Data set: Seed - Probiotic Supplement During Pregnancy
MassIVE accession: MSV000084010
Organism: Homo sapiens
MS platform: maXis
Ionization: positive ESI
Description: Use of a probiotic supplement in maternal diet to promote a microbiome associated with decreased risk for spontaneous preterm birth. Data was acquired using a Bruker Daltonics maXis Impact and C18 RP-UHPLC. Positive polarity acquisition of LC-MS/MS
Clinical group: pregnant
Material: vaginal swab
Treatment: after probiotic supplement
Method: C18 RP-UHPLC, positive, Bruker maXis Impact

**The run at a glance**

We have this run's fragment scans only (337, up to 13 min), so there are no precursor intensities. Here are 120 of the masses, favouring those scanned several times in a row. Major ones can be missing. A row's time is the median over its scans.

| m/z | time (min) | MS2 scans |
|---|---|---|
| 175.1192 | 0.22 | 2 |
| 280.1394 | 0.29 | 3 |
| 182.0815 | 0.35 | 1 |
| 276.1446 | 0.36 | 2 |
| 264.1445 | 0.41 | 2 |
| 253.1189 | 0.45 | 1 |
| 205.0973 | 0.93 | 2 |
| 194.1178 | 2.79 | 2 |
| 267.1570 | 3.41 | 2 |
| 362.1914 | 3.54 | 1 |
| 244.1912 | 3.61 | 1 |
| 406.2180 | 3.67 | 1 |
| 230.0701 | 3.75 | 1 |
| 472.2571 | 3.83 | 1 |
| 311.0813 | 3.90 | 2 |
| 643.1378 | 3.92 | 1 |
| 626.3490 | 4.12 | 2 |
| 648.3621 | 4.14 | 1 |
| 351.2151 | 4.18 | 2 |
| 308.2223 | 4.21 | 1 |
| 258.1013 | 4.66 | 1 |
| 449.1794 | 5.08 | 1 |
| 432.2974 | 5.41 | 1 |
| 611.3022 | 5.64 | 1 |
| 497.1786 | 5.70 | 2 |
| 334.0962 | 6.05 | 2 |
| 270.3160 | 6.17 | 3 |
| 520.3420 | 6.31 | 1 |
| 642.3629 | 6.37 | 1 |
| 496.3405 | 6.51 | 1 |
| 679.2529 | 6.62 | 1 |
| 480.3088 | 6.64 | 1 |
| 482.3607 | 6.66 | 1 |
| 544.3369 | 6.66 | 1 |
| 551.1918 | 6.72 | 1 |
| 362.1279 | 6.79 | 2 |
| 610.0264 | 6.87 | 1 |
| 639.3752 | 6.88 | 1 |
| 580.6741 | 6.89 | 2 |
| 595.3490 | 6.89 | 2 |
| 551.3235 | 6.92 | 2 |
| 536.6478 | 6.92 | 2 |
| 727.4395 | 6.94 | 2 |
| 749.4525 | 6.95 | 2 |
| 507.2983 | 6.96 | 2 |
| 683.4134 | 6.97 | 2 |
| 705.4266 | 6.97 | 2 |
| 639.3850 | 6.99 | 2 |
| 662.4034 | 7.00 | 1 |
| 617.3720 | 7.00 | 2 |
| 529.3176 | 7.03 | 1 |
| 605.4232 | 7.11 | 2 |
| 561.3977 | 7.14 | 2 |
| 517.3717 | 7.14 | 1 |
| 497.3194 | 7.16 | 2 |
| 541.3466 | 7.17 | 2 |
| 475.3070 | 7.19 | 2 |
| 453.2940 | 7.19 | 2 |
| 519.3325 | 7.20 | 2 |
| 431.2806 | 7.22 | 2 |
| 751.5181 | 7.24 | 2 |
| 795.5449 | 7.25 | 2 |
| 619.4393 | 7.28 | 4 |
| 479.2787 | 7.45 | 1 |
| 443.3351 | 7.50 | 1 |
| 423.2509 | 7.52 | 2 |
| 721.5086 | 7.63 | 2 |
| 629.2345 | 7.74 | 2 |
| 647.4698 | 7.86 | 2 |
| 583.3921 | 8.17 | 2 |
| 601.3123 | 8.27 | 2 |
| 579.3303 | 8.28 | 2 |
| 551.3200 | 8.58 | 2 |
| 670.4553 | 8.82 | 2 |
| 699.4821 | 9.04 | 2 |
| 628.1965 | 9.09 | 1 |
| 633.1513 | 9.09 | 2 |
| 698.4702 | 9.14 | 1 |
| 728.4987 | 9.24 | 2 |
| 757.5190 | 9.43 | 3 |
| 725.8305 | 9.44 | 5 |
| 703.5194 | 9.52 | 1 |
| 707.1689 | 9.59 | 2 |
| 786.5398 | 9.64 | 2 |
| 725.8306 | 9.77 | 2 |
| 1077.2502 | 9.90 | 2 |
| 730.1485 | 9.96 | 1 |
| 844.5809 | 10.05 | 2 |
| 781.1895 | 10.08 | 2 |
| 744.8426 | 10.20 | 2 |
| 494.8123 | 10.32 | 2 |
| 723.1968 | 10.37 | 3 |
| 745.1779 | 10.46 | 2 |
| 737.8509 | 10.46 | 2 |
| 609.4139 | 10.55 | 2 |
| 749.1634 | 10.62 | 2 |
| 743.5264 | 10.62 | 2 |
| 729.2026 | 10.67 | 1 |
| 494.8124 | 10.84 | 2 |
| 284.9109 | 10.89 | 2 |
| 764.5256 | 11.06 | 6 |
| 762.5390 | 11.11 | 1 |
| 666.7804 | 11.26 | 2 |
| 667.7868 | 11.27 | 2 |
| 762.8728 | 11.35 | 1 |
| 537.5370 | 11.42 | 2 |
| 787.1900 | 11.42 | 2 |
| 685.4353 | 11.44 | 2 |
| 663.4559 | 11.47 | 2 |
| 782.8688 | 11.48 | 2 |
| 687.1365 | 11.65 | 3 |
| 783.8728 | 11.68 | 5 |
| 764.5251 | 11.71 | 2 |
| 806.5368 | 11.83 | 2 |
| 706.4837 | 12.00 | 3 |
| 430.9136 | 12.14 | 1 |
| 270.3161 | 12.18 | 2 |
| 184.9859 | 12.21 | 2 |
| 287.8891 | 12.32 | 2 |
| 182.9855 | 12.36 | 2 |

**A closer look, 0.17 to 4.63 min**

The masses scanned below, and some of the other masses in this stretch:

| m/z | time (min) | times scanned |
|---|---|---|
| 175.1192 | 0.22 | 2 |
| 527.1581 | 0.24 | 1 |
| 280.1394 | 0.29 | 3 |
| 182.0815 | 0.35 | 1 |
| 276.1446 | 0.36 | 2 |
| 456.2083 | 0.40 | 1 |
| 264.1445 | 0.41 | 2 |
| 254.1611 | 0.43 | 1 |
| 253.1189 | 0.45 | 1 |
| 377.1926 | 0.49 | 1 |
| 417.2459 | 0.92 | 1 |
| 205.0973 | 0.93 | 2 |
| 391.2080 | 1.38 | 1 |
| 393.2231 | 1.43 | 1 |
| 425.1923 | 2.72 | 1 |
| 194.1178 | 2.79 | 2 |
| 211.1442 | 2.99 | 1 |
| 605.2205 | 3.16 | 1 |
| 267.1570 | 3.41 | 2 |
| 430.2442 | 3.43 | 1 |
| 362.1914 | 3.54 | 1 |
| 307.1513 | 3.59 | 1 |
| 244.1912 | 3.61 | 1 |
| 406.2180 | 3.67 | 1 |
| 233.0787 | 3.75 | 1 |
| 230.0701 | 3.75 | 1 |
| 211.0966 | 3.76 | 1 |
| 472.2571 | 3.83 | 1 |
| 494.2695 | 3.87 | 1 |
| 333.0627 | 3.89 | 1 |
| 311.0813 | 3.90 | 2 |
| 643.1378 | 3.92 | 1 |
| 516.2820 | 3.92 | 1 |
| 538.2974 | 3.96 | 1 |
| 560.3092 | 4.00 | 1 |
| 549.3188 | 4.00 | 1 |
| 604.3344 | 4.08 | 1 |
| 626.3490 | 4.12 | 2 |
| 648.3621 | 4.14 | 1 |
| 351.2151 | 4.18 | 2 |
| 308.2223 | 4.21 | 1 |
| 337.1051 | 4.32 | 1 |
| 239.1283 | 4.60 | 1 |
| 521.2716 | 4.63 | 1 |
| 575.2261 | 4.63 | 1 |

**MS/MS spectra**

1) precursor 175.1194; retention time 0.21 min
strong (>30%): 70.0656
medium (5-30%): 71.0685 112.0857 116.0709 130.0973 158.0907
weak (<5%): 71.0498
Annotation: [M+H]+ of C6H14N4O2, probably Arginine, NC(N)=NCCCC(N)C(=O)O. Estimated probability 0.85. Likely class: Carboxylic acids and derivatives.
Chance of each structure for C6H14N4O2 [M+H]+: 0.85 Arginine, NC(N)=NCCCC(N)C(=O)O | 0.15 not listed
Peak assignments: 70.0656 C4H8N+ loss of C2H7N3O2 | 71.0498 C4H7O+ loss of C2H8N4O | 112.0857 C5H10N3+ loss of CH5NO2 | 116.0709 C5H10NO2+ (*CCCC(N)C(=O)O) | 130.0973 C5H12N3O+ loss of CH3NO

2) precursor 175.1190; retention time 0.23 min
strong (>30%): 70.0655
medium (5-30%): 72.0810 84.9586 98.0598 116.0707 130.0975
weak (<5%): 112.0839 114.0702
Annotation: [M+H]+ of C6H14N4O2, probably Arginine, NC(N)=NCCCC(N)C(=O)O. Estimated probability 0.84. Likely class: Carboxylic acids and derivatives.
Chance of each structure for C6H14N4O2 [M+H]+: 0.84 Arginine, NC(N)=NCCCC(N)C(=O)O | 0.16 not listed
Peak assignments: 70.0655 C4H8N+ loss of C2H7N3O2 | 72.0810 C4H10N+ loss of C2H5N3O2 | 98.0598 C5H8NO+ loss of CH7N3O | 116.0707 C5H10NO2+ (*CCCC(N)C(=O)O) | 130.0975 C5H12N3O+ loss of CH3NO

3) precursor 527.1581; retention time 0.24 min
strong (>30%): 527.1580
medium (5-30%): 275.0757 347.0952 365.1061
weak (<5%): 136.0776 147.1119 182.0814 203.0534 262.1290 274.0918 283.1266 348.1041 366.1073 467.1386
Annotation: C18H32NaO16+; most likely C18H32O16 as [M+Na]+. No structure assigned. Estimated probability 0.89. Likely class: Organooxygen compounds.
Peak assignments: 203.0534 C6H12NaO6+ | 347.0952 C12H20NaO10+ loss of C6H12O6 | 365.1061 C12H22NaO11+ loss of C6H10O5 | 467.1386 C16H28NaO14+ loss of C2H4O2 | 527.1580 C18H32NaO16+ (precursor)

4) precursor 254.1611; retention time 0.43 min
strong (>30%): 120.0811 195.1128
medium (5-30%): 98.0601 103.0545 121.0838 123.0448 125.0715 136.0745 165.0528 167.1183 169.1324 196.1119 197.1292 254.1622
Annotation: Tentatively Verpacamide A, NC(N)=NCCCC1NC(=O)C2CCCN2C1=O or a related isomer (C11H19N5O2, [M+H]+). Estimated probability 0.66. Likely class: Carboxylic acids and derivatives.
Peak assignments: 98.0601 C5H8NO+ loss of C6H12N4O | 103.0545 C8H7+ loss of C3H13N5O2 | 120.0811 C8H10N+ loss of C3H10N4O2 | 123.0448 C7H7O2+ loss of C4H13N5 | 125.0715 C6H9N2O+ loss of C5H11N3O | 167.1183 C9H15N2O+ loss of C2H5N3O | 195.1128 C10H15N2O2+ loss of CH5N3 | 197.1292 C10H17N2O2+ loss of CH3N3 | 254.1622 C11H20N5O2+ (precursor)

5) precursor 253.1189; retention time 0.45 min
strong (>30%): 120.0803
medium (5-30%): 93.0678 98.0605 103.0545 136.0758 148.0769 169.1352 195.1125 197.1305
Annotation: [M+H]+ of C12H16N2O4; probably H-Phe-Ser-OH, NC(Cc1ccccc1)C(=O)NC(CO)C(=O)O or a near isomer. Estimated probability 0.73. Likely class: Carboxylic acids and derivatives.
Peak assignments: 93.0678 C2H9N2O2+ loss of C10H8O2 | 98.0605 C5H8NO+ loss of C7H9NO3 | 103.0545 C8H7+ loss of C4H10N2O4 | 120.0803 C8H10N+ loss of C4H7NO4 | 136.0758 C8H10NO+ loss of C4H7NO3 | 148.0769 C9H10NO+ loss of C3H7NO3 | 169.1352 C9H17N2O+ loss of C3O3 | 195.1125 C10H15N2O2+ loss of C2H2O2 | 197.1305 C10H17N2O2+ loss of C2O2

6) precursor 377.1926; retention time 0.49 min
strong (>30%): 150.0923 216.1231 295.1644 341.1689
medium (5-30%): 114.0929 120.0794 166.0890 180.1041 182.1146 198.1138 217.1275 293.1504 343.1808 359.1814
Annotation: C16H29N2O8+; most likely C16H28N2O8 as [M+H]+. No structure assigned. Estimated probability 0.93. Likely class: Carboxylic acids and derivatives.
Peak assignments: 114.0929 C6H12NO+ | 120.0794 C8H10N+ | 150.0923 C9H12NO+ | 180.1041 C10H14NO2+ loss of C6H15NO6 | 198.1138 C10H16NO3+ loss of C6H13NO5 | 216.1231 C10H18NO4+ loss of C6H11NO4 | 293.1504 C15H21N2O4+ | 295.1644 C15H23N2O4+ | 341.1689 C16H25N2O6+ loss of 2 H2O | 359.1814 C16H27N2O7+ loss of H2O

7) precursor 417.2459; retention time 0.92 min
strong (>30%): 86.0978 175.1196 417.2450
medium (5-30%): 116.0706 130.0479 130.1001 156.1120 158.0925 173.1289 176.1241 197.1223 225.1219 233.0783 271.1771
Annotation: C17H33N6O6+; most likely C17H32N6O6 as [M+H]+. No structure assigned. Estimated probability 0.90. Likely class: Polypeptides.
Peak assignments: 86.0978 C5H12N+ | 116.0706 C5H10NO2+ | 158.0925 C6H12N3O2+ | 173.1289 C8H17N2O2+ | 175.1196 C6H15N4O2+ | 233.0783 C8H13N2O6+ loss of C9H20N4 | 271.1771 C12H23N4O3+ loss of C5H10N2O3 | 417.2450 C17H33N6O6+ (precursor)

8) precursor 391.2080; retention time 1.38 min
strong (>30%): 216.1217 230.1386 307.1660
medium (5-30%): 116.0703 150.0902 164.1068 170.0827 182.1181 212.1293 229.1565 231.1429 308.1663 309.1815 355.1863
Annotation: C17H31N2O8+; most likely C17H30N2O8 as [M+H]+. No structure assigned. Estimated probability 0.90. Likely class: Carboxylic acids and derivatives.
Chance of each structure for C17H30N2O8 [M+H]+: 0.17 CC(C)CC(NCC(=O)C(O)C(O)C(O)CO)C(=O)N1CCCC1C(=O)O (in silico) | 0.03 CCC(C)C(NCC(=O)C(O)C(O)C(O)CO)C(=O)N1CCCC1C(=O)O (in silico) | 0.80 not listed
Peak assignments: 116.0703 C5H10NO2+ | 150.0902 C9H12NO+ | 164.1068 C10H14NO+ | 170.0827 C8H12NO3+ | 182.1181 C10H16NO2+ | 212.1293 C11H18NO3+ loss of C6H13NO5 | 216.1217 C10H18NO4+ loss of C7H13NO4 | 229.1565 C11H21N2O3+ loss of C6H10O5 | 230.1386 C11H20NO4+ loss of C6H11NO4 | 307.1660 C16H23N2O4+ | 309.1815 C16H25N2O4+ | 355.1863 C17H27N2O6+ loss of 2 H2O

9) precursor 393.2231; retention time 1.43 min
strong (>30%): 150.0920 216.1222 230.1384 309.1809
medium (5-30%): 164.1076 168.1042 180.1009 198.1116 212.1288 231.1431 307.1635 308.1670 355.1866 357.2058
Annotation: C17H33N2O8+; most likely C17H32N2O8 as [M+H]+. No structure assigned. Estimated probability 0.93. Likely class: Carboxylic acids and derivatives.
Peak assignments: 150.0920 C9H12NO+ | 164.1076 C10H14NO+ | 168.1042 C9H14NO2+ | 180.1009 C10H14NO2+ | 198.1116 C10H16NO3+ loss of C7H17NO5 | 212.1288 C11H18NO3+ loss of C6H15NO5 | 216.1222 C10H18NO4+ loss of C7H15NO4 | 230.1384 C11H20NO4+ loss of C6H13NO4 | 307.1635 C16H23N2O4+ | 309.1809 C16H25N2O4+ | 357.2058 C17H29N2O6+ loss of 2 H2O

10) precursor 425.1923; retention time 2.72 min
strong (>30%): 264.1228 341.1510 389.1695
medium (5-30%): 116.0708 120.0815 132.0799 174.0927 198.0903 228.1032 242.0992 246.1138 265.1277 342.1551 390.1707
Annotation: C20H29N2O8+; most likely C20H28N2O8 as [M+H]+. No structure assigned. Estimated probability 0.98. Likely class: Carboxylic acids and derivatives.
Chance of each structure for C20H28N2O8 [M+H]+: 0.19 O=C(CNC(Cc1ccccc1)C(=O)N1CCCC1C(=O)O)C(O)C(O)C(O)CO (in silico) | 0.04 O=C(O)C1CCCN1C(=O)C(Cc1ccccc1)NCC1(O)OC(CO)C(O)C1O (in silico) | 0.77 not listed
Peak assignments: 116.0708 C5H10NO2+ | 120.0815 C8H10N+ | 132.0799 C9H10N+ | 174.0927 C11H12NO+ | 198.0903 C13H12NO+ | 228.1032 C14H14NO2+ loss of C6H15NO6 | 246.1138 C14H16NO3+ loss of C6H13NO5 | 264.1228 C14H18NO4+ loss of C6H11NO4 | 341.1510 C19H21N2O4+ | 389.1695 C20H25N2O6+ loss of 2 H2O

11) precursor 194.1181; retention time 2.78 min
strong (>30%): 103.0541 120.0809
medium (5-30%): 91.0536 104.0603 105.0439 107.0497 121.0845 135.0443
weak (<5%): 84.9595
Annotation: Tentatively Ethyl L-phenylalanate, CCOC(=O)C(N)Cc1ccccc1 (C11H15NO2, [M+H]+). Estimated probability 0.63. Likely class: Carboxylic acids and derivatives.
Chance of each structure for C11H15NO2 [M+H]+: 0.63 Ethyl L-phenylalanate, CCOC(=O)C(N)Cc1ccccc1 | 0.37 not listed
Peak assignments: 91.0536 C7H7+ loss of C4H9NO2 | 103.0541 C8H7+ loss of C3H9NO2 | 107.0497 C7H7O+ loss of C4H9NO | 120.0809 C8H10N+ loss of C3H6O2 | 135.0443 C8H7O2+ loss of C3H9N

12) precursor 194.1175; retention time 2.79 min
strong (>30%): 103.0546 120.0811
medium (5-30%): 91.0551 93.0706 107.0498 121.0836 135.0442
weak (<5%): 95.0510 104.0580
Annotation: Tentatively Ethyl L-phenylalanate, CCOC(=O)C(N)Cc1ccccc1 (C11H15NO2, [M+H]+). Estimated probability 0.63. Likely class: Carboxylic acids and derivatives.
Chance of each structure for C11H15NO2 [M+H]+: 0.63 Ethyl L-phenylalanate, CCOC(=O)C(N)Cc1ccccc1 | 0.37 not listed
Peak assignments: 91.0551 C7H7+ loss of C4H9NO2 | 93.0706 C7H9+ loss of C4H7NO2 | 103.0546 C8H7+ loss of C3H9NO2 | 107.0498 C7H7O+ loss of C4H9NO | 120.0811 C8H10N+ loss of C3H6O2 | 135.0442 C8H7O2+ loss of C3H9N

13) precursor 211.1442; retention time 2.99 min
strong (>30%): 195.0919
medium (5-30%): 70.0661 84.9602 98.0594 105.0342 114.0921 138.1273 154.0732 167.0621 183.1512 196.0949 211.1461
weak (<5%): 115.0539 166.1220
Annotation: The ion is C11H19N2O2+. Much of the strong signal is not assigned to this ion.

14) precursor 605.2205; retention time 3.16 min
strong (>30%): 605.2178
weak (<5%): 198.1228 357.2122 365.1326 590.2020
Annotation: [M+Na]+ of C28H38O13; probably Lyoniresinol 9'-glucoside, COc1cc(C2c3c(cc(OC)c(O)c3OC)CC(CO)C2COC2OC(CO)C(O)C(O)C2O)cc(OC)c1O or a near isomer. Estimated probability 0.72. Likely class: Lignan glycosides. A better scan would help confirm this.

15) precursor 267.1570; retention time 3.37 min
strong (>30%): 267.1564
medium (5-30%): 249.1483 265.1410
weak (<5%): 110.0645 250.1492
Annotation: Tentatively Brassylic acid, O=C(O)CCCCCCCCCCCC(=O)O or a related isomer (C13H24O4, [M+Na]+). Estimated probability 0.54.
Chance of each structure for C13H24O4 [M+Na]+: 0.41 Brassylic acid, O=C(O)CCCCCCCCCCCC(=O)O | 0.03 7-Megastigmene-3,5,6,9-tetraol, CC(O)C=CC1(O)C(C)(C)CC(O)CC1(C)O | 0.56 not listed
Peak assignments: 249.1483 C13H22NaO3+ loss of H2O | 267.1564 C13H24NaO4+ (precursor)

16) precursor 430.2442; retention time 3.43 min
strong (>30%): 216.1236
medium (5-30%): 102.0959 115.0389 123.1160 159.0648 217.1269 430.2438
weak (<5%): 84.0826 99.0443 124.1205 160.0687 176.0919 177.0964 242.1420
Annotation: [M+H]+ of C21H35NO8, probably COC(=O)CCC(=O)OCCN1C(C)(C)CC(OC(=O)CCC(=O)OC)CC1(C)C. Estimated probability 0.78. Likely class: Carboxylic acids and derivatives.
Chance of each structure for C21H35NO8 [M+H]+: 0.78 COC(=O)CCC(=O)OCCN1C(C)(C)CC(OC(=O)CCC(=O)OC)CC1(C)C | 0.22 not listed
Peak assignments: 84.0826 C5H10N+ tetrahydropyridinium (piperidine type) | 99.0443 C5H7O2+ | 115.0389 C5H7O3+ (*C(=O)CCC(=O)OC) | 123.1160 C9H15+ | 159.0648 C7H11O4+ (*CCOC(=O)CCC(=O)OC) | 176.0919 C7H14NO4+ | 216.1236 C10H18NO4+ | 430.2438 C21H36NO8+ (precursor)

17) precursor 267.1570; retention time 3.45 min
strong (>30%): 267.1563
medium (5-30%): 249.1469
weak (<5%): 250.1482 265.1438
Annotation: Tentatively Brassylic acid, O=C(O)CCCCCCCCCCCC(=O)O or a related isomer (C13H24O4, [M+Na]+). Estimated probability 0.54.
Chance of each structure for C13H24O4 [M+Na]+: 0.41 Brassylic acid, O=C(O)CCCCCCCCCCCC(=O)O | 0.03 7-Megastigmene-3,5,6,9-tetraol, CC(O)C=CC1(O)C(C)(C)CC(O)CC1(C)O | 0.56 not listed
Peak assignments: 249.1469 C13H22NaO3+ loss of H2O | 267.1563 C13H24NaO4+ (precursor)

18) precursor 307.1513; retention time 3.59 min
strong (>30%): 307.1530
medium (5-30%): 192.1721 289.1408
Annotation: Ion formula probably C15H24NaO5+. A better scan would help confirm this. Estimated probability 0.76.
Peak assignments: 289.1408 C15H22NaO4+ loss of H2O | 307.1530 C15H24NaO5+ (precursor)

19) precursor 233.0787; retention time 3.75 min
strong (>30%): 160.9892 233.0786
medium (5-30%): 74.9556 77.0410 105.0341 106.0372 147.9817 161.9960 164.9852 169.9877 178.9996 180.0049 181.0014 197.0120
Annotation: The ion is C11H14NaO4+. Much of the strong signal is not assigned to this ion.

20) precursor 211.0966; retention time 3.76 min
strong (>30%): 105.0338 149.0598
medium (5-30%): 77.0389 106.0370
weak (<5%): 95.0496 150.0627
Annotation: [M+H]+ of C11H14O4, probably 2-(2-Hydroxyethoxy)ethyl benzoate, O=C(OCCOCCO)c1ccccc1. Estimated probability 0.75. Likely class: Benzene and substituted derivatives.
Chance of each structure for C11H14O4 [M+H]+: 0.75 2-(2-Hydroxyethoxy)ethyl benzoate, O=C(OCCOCCO)c1ccccc1 | 0.25 not listed
Peak assignments: 77.0389 C6H5+ phenyl | 105.0338 C7H5O+ benzoyl | 149.0598 C9H9O2+ (*CCOC(=O)c1ccccc1)

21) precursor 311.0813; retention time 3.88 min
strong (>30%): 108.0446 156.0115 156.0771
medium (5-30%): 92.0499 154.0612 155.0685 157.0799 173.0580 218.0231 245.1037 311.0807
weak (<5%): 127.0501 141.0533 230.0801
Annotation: [M+H]+ of C12H14N4O4S, probably Sulfadimethoxine, COc1cc(NS(=O)(=O)c2ccc(N)cc2)nc(OC)n1. Estimated probability 0.79. Likely class: Benzene and substituted derivatives.
Chance of each structure for C12H14N4O4S [M+H]+: 0.79 Sulfadimethoxine, COc1cc(NS(=O)(=O)c2ccc(N)cc2)nc(OC)n1 | 0.09 sulphamoprine, COc1cc(OC)nc(NS(=O)(=O)c2ccc(N)cc2)n1 | 0.05 Sulfadoxine, COc1ncnc(NS(=O)(=O)c2ccc(N)cc2)c1OC | 0.07 not listed
Peak assignments: 92.0499 C6H6N+ (*c1ccc(N)cc1) | 108.0446 C6H6NO+ | 154.0612 C6H8N3O2+ (*Nc1cc(OC)nc(OC)n1) | 156.0115 C6H6NO2S+ (*S(=O)(=O)c1ccc(N)cc1) | 156.0771 C6H10N3O2+ (*Nc1cc(OC)nc(OC)n1) | 218.0231 C6H8N3O4S+ (*S(=O)(=O)Nc1cc(OC)nc(OC)n1) | 245.1037 C12H13N4O2+ loss of H2O2S | 311.0807 C12H15N4O4S+ (precursor)

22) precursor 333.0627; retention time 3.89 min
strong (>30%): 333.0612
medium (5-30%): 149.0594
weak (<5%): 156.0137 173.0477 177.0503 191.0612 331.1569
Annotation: Appears at about the same time as scan 21, and the two masses fit one molecule, C12H14N4O4S, as [M+H]+ there and [M+Na]+ here. Tentatively Sulfadimethoxine, COc1cc(NS(=O)(=O)c2ccc(N)cc2)nc(OC)n1 (C12H14N4O4S, [M+Na]+). Estimated probability 0.54. Likely class: Benzene and substituted derivatives. Another ion of the same compound would help confirm this.

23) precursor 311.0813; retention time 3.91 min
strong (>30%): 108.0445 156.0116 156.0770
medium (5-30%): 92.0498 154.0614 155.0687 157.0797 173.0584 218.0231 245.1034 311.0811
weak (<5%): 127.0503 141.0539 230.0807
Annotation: [M+H]+ of C12H14N4O4S, probably Sulfadimethoxine, COc1cc(NS(=O)(=O)c2ccc(N)cc2)nc(OC)n1. Estimated probability 0.79. Likely class: Benzene and substituted derivatives.
Chance of each structure for C12H14N4O4S [M+H]+: 0.79 Sulfadimethoxine, COc1cc(NS(=O)(=O)c2ccc(N)cc2)nc(OC)n1 | 0.09 sulphamoprine, COc1cc(OC)nc(NS(=O)(=O)c2ccc(N)cc2)n1 | 0.05 Sulfadoxine, COc1ncnc(NS(=O)(=O)c2ccc(N)cc2)c1OC | 0.07 not listed
Peak assignments: 92.0498 C6H6N+ (*c1ccc(N)cc1) | 108.0445 C6H6NO+ | 127.0503 C5H7N2O2+ loss of C7H8N2O2S | 141.0539 C7H9O3+ loss of C5H6N4OS | 154.0614 C6H8N3O2+ (*Nc1cc(OC)nc(OC)n1) | 156.0116 C6H6NO2S+ (*S(=O)(=O)c1ccc(N)cc1) | 156.0770 C6H10N3O2+ (*Nc1cc(OC)nc(OC)n1) | 218.0231 C6H8N3O4S+ (*S(=O)(=O)Nc1cc(OC)nc(OC)n1) | 245.1034 C12H13N4O2+ loss of H2O2S | 311.0811 C12H15N4O4S+ (precursor)

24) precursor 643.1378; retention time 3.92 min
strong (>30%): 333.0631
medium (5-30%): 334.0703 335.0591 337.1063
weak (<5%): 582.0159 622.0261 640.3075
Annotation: Comes out with scan 21, and together they fit one molecule, C12H14N4O4S, as [M+H]+ there and [2M+Na]+ here. That would make the ion C24H28N8NaO8S2+.

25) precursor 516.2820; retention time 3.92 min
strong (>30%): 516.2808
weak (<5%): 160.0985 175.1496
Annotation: Ion formula probably C25H42NO10+. Another ion of the same compound would help confirm this. Estimated probability 0.65.
Peak assignments: 160.0985 C7H14NO3+ | 175.1496 C13H19+ | 516.2808 C25H42NO10+ (precursor)

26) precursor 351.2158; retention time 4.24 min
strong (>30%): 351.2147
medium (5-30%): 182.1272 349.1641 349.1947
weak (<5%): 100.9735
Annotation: Ion formula probably C18H32NaO5+. A better scan would help confirm this.

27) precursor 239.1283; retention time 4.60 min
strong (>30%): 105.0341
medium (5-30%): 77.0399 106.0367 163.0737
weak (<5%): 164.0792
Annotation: C13H19O4+; most likely C13H18O4 as [M+H]+. No structure assigned. Estimated probability 1.00. Likely class: Benzene and substituted derivatives.
Chance of each structure for C13H18O4 [M+H]+: 0.12 1-(2-hydroxypropoxy)propan-2-yl benzoate, CC(O)COCC(C)OC(=O)c1ccccc1 | 0.09 3-(3-hydroxypropoxy)propyl benzoate, O=C(OCCCOCCCO)c1ccccc1 | 0.08 2-(2-hydroxypropoxy)propyl benzoate, CC(O)COC(C)COC(=O)c1ccccc1 | 0.05 1-(1-hydroxypropan-2-yloxy)propan-2-yl benzoate, CC(CO)OCC(C)OC(=O)c1ccccc1 | 0.04 2-(1-hydroxypropan-2-yloxy)propyl benzoate, CC(CO)OC(C)COC(=O)c1ccccc1 | 0.62 not listed
Peak assignments: 77.0399 C6H5+ loss of C7H14O4 | 105.0341 C7H5O+ loss of C6H14O3 | 163.0737 C10H11O2+ loss of C3H8O2

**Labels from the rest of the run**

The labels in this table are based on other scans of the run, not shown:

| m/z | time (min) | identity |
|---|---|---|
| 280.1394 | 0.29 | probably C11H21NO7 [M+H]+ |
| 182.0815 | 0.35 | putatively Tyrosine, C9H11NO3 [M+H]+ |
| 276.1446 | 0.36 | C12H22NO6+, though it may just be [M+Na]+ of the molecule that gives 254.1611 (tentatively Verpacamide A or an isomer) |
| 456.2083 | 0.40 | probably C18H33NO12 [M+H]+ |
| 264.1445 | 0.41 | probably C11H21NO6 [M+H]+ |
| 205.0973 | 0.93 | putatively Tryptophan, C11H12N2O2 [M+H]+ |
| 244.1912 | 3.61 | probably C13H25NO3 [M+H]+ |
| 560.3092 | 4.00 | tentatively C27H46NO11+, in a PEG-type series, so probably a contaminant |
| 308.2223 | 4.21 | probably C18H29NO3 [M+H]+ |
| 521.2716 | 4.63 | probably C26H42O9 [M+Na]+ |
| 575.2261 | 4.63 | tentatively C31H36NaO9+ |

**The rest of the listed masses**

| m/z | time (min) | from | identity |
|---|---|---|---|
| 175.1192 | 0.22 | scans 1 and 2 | likely Arginine, C6H14N4O2 [M+H]+ |
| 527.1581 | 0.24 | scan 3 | probably C18H32O16 [M+Na]+ |
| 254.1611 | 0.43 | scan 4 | tentatively Verpacamide A or an isomer, C11H19N5O2 [M+H]+ |
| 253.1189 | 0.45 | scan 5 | likely H-Phe-Ser-OH or an isomer, C12H16N2O4 [M+H]+ |
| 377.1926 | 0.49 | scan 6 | probably C16H28N2O8 [M+H]+ |
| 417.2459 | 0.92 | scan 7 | probably C17H32N6O6 [M+H]+ |
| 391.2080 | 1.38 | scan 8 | probably C17H30N2O8 [M+H]+ |
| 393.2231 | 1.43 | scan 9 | probably C17H32N2O8 [M+H]+ |
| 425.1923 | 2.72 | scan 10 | probably C20H28N2O8 [M+H]+ |
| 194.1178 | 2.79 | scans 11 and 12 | tentatively Ethyl L-phenylalanate, C11H15NO2 [M+H]+ |
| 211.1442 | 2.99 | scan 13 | probably C11H19N2O2+ (the spectrum may be mixed) |
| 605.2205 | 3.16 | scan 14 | likely Lyoniresinol 9'-glucoside or an isomer, C28H38O13 [M+Na]+ |
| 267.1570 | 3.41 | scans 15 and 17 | tentatively Brassylic acid or an isomer, C13H24O4 [M+Na]+, usually a lab contaminant |
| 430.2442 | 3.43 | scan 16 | likely COC(=O)CCC(=O)OCCN1C(C)(C)CC(OC(=O)CCC(=O)OC)CC1(C)C, C21H35NO8 [M+H]+, usually a lab contaminant |
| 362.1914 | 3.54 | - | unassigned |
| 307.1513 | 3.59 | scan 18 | tentatively C15H24NaO5+ |
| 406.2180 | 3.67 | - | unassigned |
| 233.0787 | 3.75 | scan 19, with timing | probably [M+Na]+ of the molecule that gives 211.0966 (likely 2-(2-Hydroxyethoxy)ethyl benzoate), usually a lab contaminant |
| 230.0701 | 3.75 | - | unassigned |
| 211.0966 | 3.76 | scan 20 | likely 2-(2-Hydroxyethoxy)ethyl benzoate, C11H14O4 [M+H]+, usually a lab contaminant |
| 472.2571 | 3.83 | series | probably a PEG-type polymer or detergent, one of a series with steps of C2H4O |
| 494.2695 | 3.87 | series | probably a PEG-type polymer or detergent, one of a series with steps of C2H4O |
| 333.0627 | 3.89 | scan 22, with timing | probably [M+Na]+ of the molecule that gives 311.0813 (likely Sulfadimethoxine), often an added standard |
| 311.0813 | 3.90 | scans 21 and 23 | likely Sulfadimethoxine, C12H14N4O4S [M+H]+, often an added standard |
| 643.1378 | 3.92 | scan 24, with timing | probably [2M+Na]+ of the molecule that gives 311.0813 (likely Sulfadimethoxine), often an added standard |
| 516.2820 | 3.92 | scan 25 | tentatively C25H42NO10+, in a PEG-type series, so probably a contaminant |
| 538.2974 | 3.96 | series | probably a PEG-type polymer or detergent, one of a series with steps of C2H4O |
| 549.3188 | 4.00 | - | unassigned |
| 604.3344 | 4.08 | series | probably a PEG-type polymer or detergent, one of a series with steps of C2H4O |
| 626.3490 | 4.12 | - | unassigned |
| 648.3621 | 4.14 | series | probably a PEG-type polymer or detergent, one of a series with steps of C2H4O |
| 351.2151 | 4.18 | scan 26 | tentatively C18H32NaO5+ |
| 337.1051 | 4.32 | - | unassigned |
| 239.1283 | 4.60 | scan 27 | probably C13H18O4 [M+H]+ |

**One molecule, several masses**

- At 3.76 min, 2 masses probably come from one molecule, likely 2-(2-Hydroxyethoxy)ethyl benzoate (C11H14O4), usually a lab contaminant: 211.0966 [M+H]+ and 233.0787 [M+Na]+.
- At 3.90 min, 3 masses probably come from one molecule, likely Sulfadimethoxine (C12H14N4O4S), often an added standard: 311.0813 [M+H]+, 333.0627 [M+Na]+ and 643.1378 [2M+Na]+.